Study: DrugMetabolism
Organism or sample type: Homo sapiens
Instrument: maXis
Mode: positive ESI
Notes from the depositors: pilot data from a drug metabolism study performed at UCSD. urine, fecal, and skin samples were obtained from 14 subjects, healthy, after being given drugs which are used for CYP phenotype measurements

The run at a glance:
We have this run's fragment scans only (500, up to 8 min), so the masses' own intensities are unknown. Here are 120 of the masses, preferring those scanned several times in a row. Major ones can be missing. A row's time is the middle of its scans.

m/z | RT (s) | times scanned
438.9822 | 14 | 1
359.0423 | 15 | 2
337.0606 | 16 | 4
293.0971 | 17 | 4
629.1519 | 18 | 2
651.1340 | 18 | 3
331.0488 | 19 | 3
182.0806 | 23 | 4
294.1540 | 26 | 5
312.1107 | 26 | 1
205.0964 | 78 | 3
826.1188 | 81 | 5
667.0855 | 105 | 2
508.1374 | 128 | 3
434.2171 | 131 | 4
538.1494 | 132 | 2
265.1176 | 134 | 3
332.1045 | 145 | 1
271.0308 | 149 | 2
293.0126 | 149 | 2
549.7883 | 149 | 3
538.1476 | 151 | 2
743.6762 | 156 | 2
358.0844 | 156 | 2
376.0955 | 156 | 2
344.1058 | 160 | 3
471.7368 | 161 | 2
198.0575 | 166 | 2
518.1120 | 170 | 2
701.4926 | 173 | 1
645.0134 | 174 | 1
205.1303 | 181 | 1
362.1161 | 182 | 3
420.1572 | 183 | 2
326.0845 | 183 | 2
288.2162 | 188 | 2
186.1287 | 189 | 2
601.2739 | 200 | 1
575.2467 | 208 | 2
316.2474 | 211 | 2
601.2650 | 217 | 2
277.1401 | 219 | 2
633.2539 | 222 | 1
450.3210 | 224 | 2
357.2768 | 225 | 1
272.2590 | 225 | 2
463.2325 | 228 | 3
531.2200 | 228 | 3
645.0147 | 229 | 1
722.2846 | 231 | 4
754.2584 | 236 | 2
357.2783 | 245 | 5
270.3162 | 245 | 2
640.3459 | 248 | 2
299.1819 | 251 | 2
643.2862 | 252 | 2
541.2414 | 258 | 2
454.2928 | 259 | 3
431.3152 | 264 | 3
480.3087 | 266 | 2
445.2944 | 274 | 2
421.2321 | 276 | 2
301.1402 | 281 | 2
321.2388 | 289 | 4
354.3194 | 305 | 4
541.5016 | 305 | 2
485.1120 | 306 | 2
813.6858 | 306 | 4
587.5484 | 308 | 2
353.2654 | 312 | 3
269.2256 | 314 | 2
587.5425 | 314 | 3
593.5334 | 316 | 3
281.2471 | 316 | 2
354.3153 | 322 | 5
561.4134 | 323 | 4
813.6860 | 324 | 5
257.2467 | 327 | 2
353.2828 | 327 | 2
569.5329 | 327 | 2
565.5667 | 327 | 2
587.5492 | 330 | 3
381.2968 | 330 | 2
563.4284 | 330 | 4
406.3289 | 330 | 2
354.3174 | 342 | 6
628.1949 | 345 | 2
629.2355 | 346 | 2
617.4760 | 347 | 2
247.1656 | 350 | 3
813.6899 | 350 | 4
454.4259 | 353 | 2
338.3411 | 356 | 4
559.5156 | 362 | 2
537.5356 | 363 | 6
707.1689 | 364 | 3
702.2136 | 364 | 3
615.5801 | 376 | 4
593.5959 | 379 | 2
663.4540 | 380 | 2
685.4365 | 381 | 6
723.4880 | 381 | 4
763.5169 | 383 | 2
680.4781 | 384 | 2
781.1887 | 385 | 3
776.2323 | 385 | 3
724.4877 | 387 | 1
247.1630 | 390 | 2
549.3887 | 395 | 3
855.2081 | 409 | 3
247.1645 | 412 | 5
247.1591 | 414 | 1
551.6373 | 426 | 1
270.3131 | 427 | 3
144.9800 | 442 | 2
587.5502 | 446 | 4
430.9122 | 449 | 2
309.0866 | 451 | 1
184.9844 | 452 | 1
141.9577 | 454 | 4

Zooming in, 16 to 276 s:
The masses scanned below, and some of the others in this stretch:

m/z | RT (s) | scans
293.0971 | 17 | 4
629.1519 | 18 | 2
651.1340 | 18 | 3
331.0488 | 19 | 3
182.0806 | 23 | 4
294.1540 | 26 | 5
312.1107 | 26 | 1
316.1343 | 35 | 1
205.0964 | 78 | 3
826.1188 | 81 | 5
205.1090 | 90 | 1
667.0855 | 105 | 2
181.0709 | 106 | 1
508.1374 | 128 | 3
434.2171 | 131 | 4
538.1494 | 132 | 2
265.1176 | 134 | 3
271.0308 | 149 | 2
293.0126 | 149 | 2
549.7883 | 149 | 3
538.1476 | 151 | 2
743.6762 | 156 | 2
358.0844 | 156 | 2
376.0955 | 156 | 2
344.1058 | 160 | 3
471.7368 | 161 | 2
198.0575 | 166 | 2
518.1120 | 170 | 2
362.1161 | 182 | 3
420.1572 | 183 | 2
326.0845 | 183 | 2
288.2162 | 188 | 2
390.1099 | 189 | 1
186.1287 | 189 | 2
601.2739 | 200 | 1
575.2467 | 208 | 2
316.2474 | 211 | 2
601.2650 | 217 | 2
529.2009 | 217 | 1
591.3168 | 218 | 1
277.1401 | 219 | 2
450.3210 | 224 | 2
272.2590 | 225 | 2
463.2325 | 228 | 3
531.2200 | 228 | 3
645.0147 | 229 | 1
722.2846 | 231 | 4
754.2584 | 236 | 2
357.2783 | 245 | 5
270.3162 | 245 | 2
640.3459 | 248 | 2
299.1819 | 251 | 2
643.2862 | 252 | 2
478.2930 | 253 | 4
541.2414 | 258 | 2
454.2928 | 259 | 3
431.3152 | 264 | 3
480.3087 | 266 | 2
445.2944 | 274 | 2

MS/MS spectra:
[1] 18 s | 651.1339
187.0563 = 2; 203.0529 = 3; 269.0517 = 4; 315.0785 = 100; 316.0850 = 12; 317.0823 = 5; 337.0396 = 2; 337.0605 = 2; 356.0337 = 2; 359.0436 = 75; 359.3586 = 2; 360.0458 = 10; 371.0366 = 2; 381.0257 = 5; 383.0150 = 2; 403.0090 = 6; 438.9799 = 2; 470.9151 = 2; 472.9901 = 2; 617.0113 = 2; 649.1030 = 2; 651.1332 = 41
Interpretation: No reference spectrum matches. Ranked ion formulas (unconfirmed): C32H27O15+, score 0.41.

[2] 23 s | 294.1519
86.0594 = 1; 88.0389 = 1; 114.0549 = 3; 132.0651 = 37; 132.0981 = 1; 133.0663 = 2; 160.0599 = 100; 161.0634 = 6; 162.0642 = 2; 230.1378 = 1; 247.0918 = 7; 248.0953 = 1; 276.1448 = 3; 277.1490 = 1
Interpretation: Ion C12H24NO7+, likely [M+H]+ of C12H23NO7; structure open. Class: Carboxylic acids and derivatives.
Peak assignments:
- 132.0651 C5H10NO3+
- 160.0599 C6H10NO4+

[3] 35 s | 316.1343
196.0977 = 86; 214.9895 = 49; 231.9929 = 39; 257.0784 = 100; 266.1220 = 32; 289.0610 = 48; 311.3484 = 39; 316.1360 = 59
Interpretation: Ion formula C12H23NNaO7+; adduct and structure open. This scan alone may not settle the call.

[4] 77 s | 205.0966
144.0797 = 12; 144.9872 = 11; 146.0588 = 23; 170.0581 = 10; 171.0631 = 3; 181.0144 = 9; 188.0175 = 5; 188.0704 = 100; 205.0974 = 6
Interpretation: Ion formula C11H13N2O2+; adduct and structure open.
Peak assignments:
- 144.0797 C10H10N+
- 146.0588 C9H8NO+
- 170.0581 C11H8NO+
- 188.0704 C11H10NO2+
- 205.0974 C11H13N2O2+ (precursor)

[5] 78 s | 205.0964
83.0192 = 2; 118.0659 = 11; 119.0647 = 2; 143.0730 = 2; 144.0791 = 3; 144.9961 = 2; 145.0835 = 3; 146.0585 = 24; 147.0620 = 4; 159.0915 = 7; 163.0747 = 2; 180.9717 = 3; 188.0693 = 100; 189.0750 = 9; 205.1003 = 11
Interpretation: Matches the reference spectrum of Tryptophan. Formula C11H12N2O2, ion [M+H]+, structure c1ccc2c(CC(N)C(=O)O)c[nH]c2c1. Ambiguous: O=C(O)CNCc1c[nH]c2ccccc12 fits too.
Peak assignments:
- 118.0659 C8H8N+
- 144.0791 C10H10N+
- 146.0585 C9H8NO+
- 159.0915 C10H11N2+
- 188.0693 C11H10NO2+

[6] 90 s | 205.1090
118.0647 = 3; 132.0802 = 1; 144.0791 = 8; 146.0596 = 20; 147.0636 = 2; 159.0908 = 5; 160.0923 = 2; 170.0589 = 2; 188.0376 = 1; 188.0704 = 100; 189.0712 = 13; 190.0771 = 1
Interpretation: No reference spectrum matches. Ranked ion formulas (unconfirmed): C10H13N4O+, score 0.86.

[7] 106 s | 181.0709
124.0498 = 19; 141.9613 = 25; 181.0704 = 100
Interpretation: Ion formula C7H9N4O2+; adduct and structure open. This scan alone may not settle the call.

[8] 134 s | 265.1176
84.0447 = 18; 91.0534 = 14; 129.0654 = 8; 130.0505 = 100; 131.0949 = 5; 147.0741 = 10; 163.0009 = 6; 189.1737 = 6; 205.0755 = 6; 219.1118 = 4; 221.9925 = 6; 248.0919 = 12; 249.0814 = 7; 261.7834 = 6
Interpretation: Level 3: C13H16N2O4 | [M+H]+ | Phenylacetylglutamine or isomer | N=C(O)CCC(N=C(O)Cc1ccccc1)C(=O)O.
Peak assignments:
- 84.0447 C4H6NO+
- 91.0534 C7H7+
- 129.0654 C5H9N2O2+
- 130.0505 C5H8NO3+
- 147.0741 C5H11N2O3+
- 219.1118 C12H15N2O2+
- 248.0919 C13H14NO4+

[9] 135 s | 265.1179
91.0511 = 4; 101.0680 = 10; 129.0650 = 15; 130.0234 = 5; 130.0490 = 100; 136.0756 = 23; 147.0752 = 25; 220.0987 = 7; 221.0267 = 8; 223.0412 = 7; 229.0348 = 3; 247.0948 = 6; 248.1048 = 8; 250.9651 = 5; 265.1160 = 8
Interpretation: [M+H]+ of C13H16N2O4: Phenylacetylglutamine, NC(=O)CCC(NC(=O)Cc1ccccc1)C(=O)O.
Peak assignments:
- 91.0511 C2H7N2O2+
- 129.0650 C5H9N2O2+
- 130.0490 C5H8NO3+ (piece *C(CCC(N)=O)C(=O)O)
- 136.0756 C8H10NO+ (piece *NC(=O)Cc1ccccc1)
- 147.0752 C5H11N2O3+ (piece *NC(CCC(N)=O)C(=O)O)
- 265.1160 C13H17N2O4+ (precursor)
Structure candidates for C13H16N2O4 [M+H]+, most likely first:
- Phenylacetylglutamine, NC(=O)CCC(NC(=O)Cc1ccccc1)C(=O)O (0.91)
- none of these (0.09)

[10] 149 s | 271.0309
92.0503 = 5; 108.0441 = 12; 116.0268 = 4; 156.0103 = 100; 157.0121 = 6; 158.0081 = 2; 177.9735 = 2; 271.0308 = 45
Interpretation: sulfamethizole, C9H10N4O2S2, [M+H]+, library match (level 2). SMILES Cc1nnc(NS(=O)(=O)c2ccc(N)cc2)s1.
Peak assignments:
- 92.0503 C6H6N+ (piece *c1ccc(N)cc1)
- 108.0441 C6H6NO+
- 116.0268 C3H6N3S+
- 156.0103 C6H6NO2S+ (piece *S(=O)(=O)c1ccc(N)cc1)
- 158.0081 C6H8NS2+
- 271.0308 C9H11N4O2S2+ (precursor)

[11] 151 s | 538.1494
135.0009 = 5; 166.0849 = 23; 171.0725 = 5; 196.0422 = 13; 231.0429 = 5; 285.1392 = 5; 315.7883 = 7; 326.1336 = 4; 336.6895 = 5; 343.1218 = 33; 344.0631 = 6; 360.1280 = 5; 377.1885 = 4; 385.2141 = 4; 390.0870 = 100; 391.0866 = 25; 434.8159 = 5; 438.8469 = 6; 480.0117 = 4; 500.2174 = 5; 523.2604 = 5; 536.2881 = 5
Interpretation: Level 3: C23H27N3O10S | [M+H]+ | COc1ccc2[nH]c(S(=O)Cc3ncc(COC4OC(C(=O)O)C(O)C(O)C4O)c(OC)c3C)nc2c1 or isomer.
Peak assignments:
- 166.0849 C9H12NO2+

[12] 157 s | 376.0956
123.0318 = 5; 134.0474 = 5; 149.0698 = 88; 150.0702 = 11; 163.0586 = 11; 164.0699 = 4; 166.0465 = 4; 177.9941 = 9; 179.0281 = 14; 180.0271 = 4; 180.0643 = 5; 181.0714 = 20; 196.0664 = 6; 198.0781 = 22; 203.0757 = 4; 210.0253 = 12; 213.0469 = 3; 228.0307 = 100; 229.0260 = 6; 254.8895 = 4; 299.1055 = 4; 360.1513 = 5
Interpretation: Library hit: COc1ccc2[nH]c(S(=O)Cc3ncc(C(=O)O)c(OC)c3C)nc2c1; C17H17N3O5S; [M+H]+.
Peak assignments:
- 149.0698 C8H9N2O+ (piece *c1nc2cc(OC)ccc2[nH]1)
- 166.0465 C3H8N3O5+
- 179.0281 C8H7N2OS+
- 180.0271 C8H6NO4+
- 180.0643 C9H10NO3+ (piece *Cc1ncc(C(=O)O)c(OC)c1C)
- 228.0307 C9H10NO4S+ (piece *S(=O)Cc1ncc(C(=O)O)c(OC)c1C)

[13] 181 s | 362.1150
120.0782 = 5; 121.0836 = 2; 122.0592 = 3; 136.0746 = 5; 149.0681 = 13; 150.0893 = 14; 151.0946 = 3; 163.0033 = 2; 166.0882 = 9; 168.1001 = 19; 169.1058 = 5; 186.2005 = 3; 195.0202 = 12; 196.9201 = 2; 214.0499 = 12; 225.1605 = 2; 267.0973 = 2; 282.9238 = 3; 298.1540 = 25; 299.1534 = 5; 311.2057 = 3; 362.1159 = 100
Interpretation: [M+H]+ of C17H19N3O4S: Omeprazole sulfone, COc1ccc2nc(S(=O)(=O)Cc3ncc(C)c(OC)c3C)[nH]c2c1.
Peak assignments:
- 122.0592 C7H8NO+
- 136.0746 C8H10NO+ (piece *c1ncc(C)c(OC)c1C)
- 150.0893 C9H12NO+ (piece *Cc1ncc(C)c(OC)c1C)
- 168.1001 C9H14NO2+
- 214.0499 C12H8NO3+
- 298.1540 C17H20N3O2+
- 362.1159 C17H20N3O4S+ (precursor)
Structure candidates for C17H19N3O4S [M+H]+, most likely first:
- Omeprazole sulfone, COc1ccc2nc(S(=O)(=O)Cc3ncc(C)c(OC)c3C)[nH]c2c1 (0.91)
- none of these (0.09)

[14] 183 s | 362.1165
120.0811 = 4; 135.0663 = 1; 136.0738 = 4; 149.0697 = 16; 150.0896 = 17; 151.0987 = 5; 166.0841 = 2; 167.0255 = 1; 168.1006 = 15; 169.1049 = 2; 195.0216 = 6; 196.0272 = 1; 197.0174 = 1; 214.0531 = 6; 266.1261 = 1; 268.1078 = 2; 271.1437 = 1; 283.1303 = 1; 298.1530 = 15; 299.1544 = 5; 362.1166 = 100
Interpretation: Tentative: Omeprazole sulfone (C17H19N3O4S, [M+H]+), COc1ccc2[nH]c(S(=O)(=O)Cc3ncc(C)c(OC)c3C)nc2c1, or a close isomer.
Peak assignments:
- 120.0811 C8H10N+
- 136.0738 C8H10NO+
- 149.0697 C8H9N2O+
- 150.0896 C9H12NO+
- 166.0841 C9H12NO2+
- 168.1006 C9H14NO2+
- 214.0531 C9H12NO3S+
- 298.1530 C17H20N3O2+
- 362.1166 C17H20N3O4S+ (precursor)

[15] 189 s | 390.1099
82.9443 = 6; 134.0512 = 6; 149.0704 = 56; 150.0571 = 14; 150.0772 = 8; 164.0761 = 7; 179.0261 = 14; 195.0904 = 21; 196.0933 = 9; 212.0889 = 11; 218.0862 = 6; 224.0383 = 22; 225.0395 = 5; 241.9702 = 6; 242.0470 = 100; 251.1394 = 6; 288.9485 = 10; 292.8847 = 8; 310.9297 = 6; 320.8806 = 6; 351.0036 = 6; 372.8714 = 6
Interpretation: [M+H]+ of C18H19N3O5S, probably COC(=O)c1cnc(CS(=O)c2nc3ccc(OC)cc3[nH]2)c(C)c1OC.
Peak assignments:
- 149.0704 C8H9N2O+ (piece *c1nc2ccc(OC)cc2[nH]1)
- 150.0571 C5H12NO2S+
- 179.0261 C8H7N2OS+
- 195.0904 C13H11N2+
- 212.0889 C10H14NO4+
- 224.0383 C10H10NO3S+
- 242.0470 C10H12NO4S+ (piece *S(=O)Cc1ncc(C(=O)OC)c(OC)c1C)
Structure candidates for C18H19N3O5S [M+H]+, most likely first:
- COC(=O)c1cnc(CS(=O)c2nc3ccc(OC)cc3[nH]2)c(C)c1OC (0.73)
- none of these (0.27)

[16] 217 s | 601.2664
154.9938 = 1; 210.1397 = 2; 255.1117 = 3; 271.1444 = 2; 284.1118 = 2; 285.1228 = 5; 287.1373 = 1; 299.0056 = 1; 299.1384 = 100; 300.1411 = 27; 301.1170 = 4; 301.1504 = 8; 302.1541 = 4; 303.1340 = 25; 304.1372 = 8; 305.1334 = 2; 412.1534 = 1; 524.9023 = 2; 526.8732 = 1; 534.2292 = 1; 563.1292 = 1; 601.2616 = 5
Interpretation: Ion formula C33H37N4O7+; adduct and structure open.
Peak assignments:
- 285.1228 C16H17N2O3+
- 299.1384 C17H19N2O3+
- 301.1170 C16H17N2O4+
- 302.1541 C21H20NO+
- 601.2616 C33H37N4O7+ (precursor)

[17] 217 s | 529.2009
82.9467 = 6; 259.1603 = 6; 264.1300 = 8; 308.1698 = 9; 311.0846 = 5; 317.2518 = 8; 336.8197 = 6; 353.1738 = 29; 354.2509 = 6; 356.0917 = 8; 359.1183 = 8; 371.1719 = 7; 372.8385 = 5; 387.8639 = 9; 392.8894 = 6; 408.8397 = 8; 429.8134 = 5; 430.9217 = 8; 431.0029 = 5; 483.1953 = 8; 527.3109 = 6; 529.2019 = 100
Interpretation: Tentative composition C26H34NaO10+. This scan alone may not settle the call.

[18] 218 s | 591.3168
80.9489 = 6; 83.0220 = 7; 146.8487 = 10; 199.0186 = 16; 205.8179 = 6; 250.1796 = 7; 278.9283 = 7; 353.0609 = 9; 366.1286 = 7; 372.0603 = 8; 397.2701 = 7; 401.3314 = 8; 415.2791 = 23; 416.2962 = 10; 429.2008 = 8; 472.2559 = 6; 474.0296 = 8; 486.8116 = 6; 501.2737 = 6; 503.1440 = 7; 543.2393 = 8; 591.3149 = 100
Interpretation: Tentative composition C30H48NaO10+. This scan alone may not settle the call.

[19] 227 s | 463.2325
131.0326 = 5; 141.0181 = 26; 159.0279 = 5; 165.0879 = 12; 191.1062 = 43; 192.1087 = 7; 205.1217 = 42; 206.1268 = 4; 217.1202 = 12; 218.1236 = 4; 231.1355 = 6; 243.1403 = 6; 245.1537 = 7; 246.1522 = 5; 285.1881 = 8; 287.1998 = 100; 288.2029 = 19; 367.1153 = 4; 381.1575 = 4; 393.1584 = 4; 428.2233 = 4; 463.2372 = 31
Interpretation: Ion formula C25H35O8+; adduct and structure open.
Peak assignments:
- 131.0326 C5H7O4+
- 141.0181 C6H5O4+
- 159.0279 C6H7O5+
- 191.1062 C12H15O2+
- 205.1217 C13H17O2+
- 217.1202 C14H17O2+
- 231.1355 C15H19O2+
- 245.1537 C16H21O2+
- 287.1998 C19H27O2+

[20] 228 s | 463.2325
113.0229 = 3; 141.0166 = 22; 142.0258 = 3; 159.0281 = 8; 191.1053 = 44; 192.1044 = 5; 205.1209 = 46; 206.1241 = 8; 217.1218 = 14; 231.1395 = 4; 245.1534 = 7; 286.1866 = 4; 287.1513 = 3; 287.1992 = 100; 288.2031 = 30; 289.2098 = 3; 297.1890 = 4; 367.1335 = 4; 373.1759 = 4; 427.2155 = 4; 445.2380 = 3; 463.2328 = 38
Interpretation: Ion formula C25H35O8+; adduct and structure open.
Peak assignments:
- 141.0166 C6H5O4+
- 159.0281 C6H7O5+
- 191.1053 C12H15O2+
- 205.1209 C13H17O2+
- 217.1218 C14H17O2+
- 245.1534 C16H21O2+
- 287.1992 C19H27O2+
- 297.1890 C13H29O7+
- 367.1335 C18H23O8+
- 463.2328 C25H35O8+ (precursor)

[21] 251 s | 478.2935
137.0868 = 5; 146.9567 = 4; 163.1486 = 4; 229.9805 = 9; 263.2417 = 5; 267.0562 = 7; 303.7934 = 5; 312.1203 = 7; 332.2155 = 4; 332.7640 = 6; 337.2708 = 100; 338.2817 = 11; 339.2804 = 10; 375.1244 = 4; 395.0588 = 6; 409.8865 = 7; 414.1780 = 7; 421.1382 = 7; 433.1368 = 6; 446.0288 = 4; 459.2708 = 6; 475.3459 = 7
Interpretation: Level 3: LPE 18:2 | C23H44NO7P | [M+H]+.
Peak assignments:
- 163.1486 C12H19+
- 312.1203 C11H23NO7P+
- 337.2708 C21H37O3+
- 338.2817 C17H41NO3P+

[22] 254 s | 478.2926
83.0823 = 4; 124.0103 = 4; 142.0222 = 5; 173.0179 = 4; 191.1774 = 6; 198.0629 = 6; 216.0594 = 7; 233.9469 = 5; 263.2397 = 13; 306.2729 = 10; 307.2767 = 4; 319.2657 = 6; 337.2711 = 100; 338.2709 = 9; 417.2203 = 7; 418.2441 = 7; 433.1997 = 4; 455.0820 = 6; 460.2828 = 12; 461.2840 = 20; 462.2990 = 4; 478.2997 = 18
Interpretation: LPE 18:2, C23H44NO7P, [M+H]+; lysophosphatidylethanolamine by its class-specific fragments.
Peak assignments:
- 191.1774 C14H23+
- 337.2711 C21H37O3+
- 460.2828 C23H43NO6P+

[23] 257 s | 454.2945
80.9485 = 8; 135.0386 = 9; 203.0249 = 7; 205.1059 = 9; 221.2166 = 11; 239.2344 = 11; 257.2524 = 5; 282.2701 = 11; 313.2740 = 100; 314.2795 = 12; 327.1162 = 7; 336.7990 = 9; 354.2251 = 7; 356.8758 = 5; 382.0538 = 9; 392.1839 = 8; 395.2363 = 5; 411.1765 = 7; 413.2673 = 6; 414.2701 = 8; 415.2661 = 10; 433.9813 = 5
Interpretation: LPE 16:0, C21H44NO7P, [M+H]+; lysophosphatidylethanolamine by its class-specific fragments.
Peak assignments:
- 239.2344 C16H31O+
- 313.2740 C19H37O3+
- 413.2673 C19H42O7P+

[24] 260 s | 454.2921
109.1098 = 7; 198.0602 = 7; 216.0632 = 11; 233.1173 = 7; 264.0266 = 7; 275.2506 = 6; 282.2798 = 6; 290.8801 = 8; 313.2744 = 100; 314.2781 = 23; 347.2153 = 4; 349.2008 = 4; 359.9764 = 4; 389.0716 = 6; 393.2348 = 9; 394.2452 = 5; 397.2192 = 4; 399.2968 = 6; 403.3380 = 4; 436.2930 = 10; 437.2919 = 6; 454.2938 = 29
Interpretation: Level 3: LPE 16:0 | C21H44NO7P | [M+H]+. The spectrum gives chain length, not branching or attachment site.
Peak assignments:
- 233.1173 C14H17O3+
- 282.2798 C18H36NO+
- 313.2744 C19H37O3+
- 393.2348 C19H38O6P+
- 454.2938 C21H45NO7P+ (precursor)

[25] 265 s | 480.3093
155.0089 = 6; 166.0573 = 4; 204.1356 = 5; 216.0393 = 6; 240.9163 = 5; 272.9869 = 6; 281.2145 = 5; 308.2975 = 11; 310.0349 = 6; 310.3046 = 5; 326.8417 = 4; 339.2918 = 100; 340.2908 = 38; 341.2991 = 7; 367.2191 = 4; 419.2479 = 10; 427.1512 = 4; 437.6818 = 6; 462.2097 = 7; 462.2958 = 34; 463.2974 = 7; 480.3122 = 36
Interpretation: Level 3: LPE 18:1 | C23H46NO7P | [M+H]+.
Peak assignments:
- 155.0089 C3H8O5P+
- 204.1356 C13H18NO+
- 216.0393 C8H11NO4P+
- 367.2191 C17H36O6P+
- 462.2958 C23H45NO6P+

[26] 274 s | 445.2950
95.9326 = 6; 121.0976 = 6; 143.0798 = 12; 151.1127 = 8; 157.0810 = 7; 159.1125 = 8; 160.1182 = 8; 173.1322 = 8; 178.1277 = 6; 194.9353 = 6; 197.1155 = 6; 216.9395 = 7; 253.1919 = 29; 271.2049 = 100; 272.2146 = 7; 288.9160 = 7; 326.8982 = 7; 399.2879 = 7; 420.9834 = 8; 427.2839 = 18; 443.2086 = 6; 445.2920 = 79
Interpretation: Ion formula C27H41O5+; adduct and structure open.
Peak assignments:
- 151.1127 C10H15O+
- 173.1322 C13H17+
- 197.1155 C11H17O3+
- 253.1919 C19H25+
- 271.2049 C19H27O+
- 399.2879 C26H39O3+
- 427.2839 C27H39O4+
- 445.2920 C27H41O5+ (precursor)

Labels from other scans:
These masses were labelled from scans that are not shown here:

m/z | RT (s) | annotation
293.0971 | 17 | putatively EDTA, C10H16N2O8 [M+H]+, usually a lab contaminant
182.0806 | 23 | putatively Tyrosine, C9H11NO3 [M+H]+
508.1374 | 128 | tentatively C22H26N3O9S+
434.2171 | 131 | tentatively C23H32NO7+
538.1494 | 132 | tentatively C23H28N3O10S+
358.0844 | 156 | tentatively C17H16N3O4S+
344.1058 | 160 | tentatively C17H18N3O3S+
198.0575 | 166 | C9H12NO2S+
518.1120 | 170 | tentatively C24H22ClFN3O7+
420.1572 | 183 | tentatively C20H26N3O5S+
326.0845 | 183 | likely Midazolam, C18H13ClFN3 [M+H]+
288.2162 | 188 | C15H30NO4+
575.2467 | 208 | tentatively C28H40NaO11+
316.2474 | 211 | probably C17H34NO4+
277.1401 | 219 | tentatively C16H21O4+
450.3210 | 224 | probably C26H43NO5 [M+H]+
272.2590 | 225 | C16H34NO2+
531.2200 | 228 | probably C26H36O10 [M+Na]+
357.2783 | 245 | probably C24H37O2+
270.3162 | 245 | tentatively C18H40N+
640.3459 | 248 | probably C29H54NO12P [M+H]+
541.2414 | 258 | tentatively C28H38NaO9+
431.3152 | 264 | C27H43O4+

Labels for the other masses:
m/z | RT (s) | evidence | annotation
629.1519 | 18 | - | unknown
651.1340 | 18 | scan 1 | unknown
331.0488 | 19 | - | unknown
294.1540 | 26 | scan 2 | probably C12H23NO7 [M+H]+
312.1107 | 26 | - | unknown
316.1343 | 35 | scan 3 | probably C12H23NNaO7+
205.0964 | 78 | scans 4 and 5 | putatively Tryptophan or an isomer, C11H12N2O2 [M+H]+
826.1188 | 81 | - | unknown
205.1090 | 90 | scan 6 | unknown
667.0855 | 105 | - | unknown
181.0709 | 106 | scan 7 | probably C7H9N4O2+
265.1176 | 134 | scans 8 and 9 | Phenylacetylglutamine, C13H16N2O4 [M+H]+
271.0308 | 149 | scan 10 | putatively sulfamethizole, C9H10N4O2S2 [M+H]+, often an added standard
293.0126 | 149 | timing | probably [M+Na]+ of the molecule that gives 271.0308 (putatively sulfamethizole), often an added standard
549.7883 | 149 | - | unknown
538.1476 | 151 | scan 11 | tentatively COc1ccc2[nH]c(S(=O)Cc3ncc(COC4OC(C(=O)O)C(O)C(O)C4O)c(OC)c3C)nc2c1 or an isomer, C23H27N3O10S [M+H]+
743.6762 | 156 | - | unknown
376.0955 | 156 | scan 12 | putatively COc1ccc2[nH]c(S(=O)Cc3ncc(C(=O)O)c(OC)c3C)nc2c1, C17H17N3O5S [M+H]+
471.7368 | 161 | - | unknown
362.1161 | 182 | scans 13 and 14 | Omeprazole sulfone, C17H19N3O4S [M+H]+
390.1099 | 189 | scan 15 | likely COC(=O)c1cnc(CS(=O)c2nc3ccc(OC)cc3[nH]2)c(C)c1OC, C18H19N3O5S [M+H]+
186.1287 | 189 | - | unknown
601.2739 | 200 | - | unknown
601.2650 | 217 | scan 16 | C33H37N4O7+
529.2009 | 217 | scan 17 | tentatively C26H34NaO10+
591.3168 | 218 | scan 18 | tentatively C30H48NaO10+
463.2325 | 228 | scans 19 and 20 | C25H35O8+
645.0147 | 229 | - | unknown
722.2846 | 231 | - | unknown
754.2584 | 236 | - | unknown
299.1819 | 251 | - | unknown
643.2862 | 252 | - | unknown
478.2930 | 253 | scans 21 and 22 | LPE 18:2, C23H44NO7P [M+H]+
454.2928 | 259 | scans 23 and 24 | LPE 16:0, C21H44NO7P [M+H]+
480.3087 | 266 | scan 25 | LPE 18:1, C23H46NO7P [M+H]+
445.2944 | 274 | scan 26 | C27H41O5+

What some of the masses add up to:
- At 149 s, 2 masses probably come from one molecule, putatively sulfamethizole (C9H10N4O2S2), often an added standard: 271.0308 [M+H]+ and 293.0126 [M+Na]+.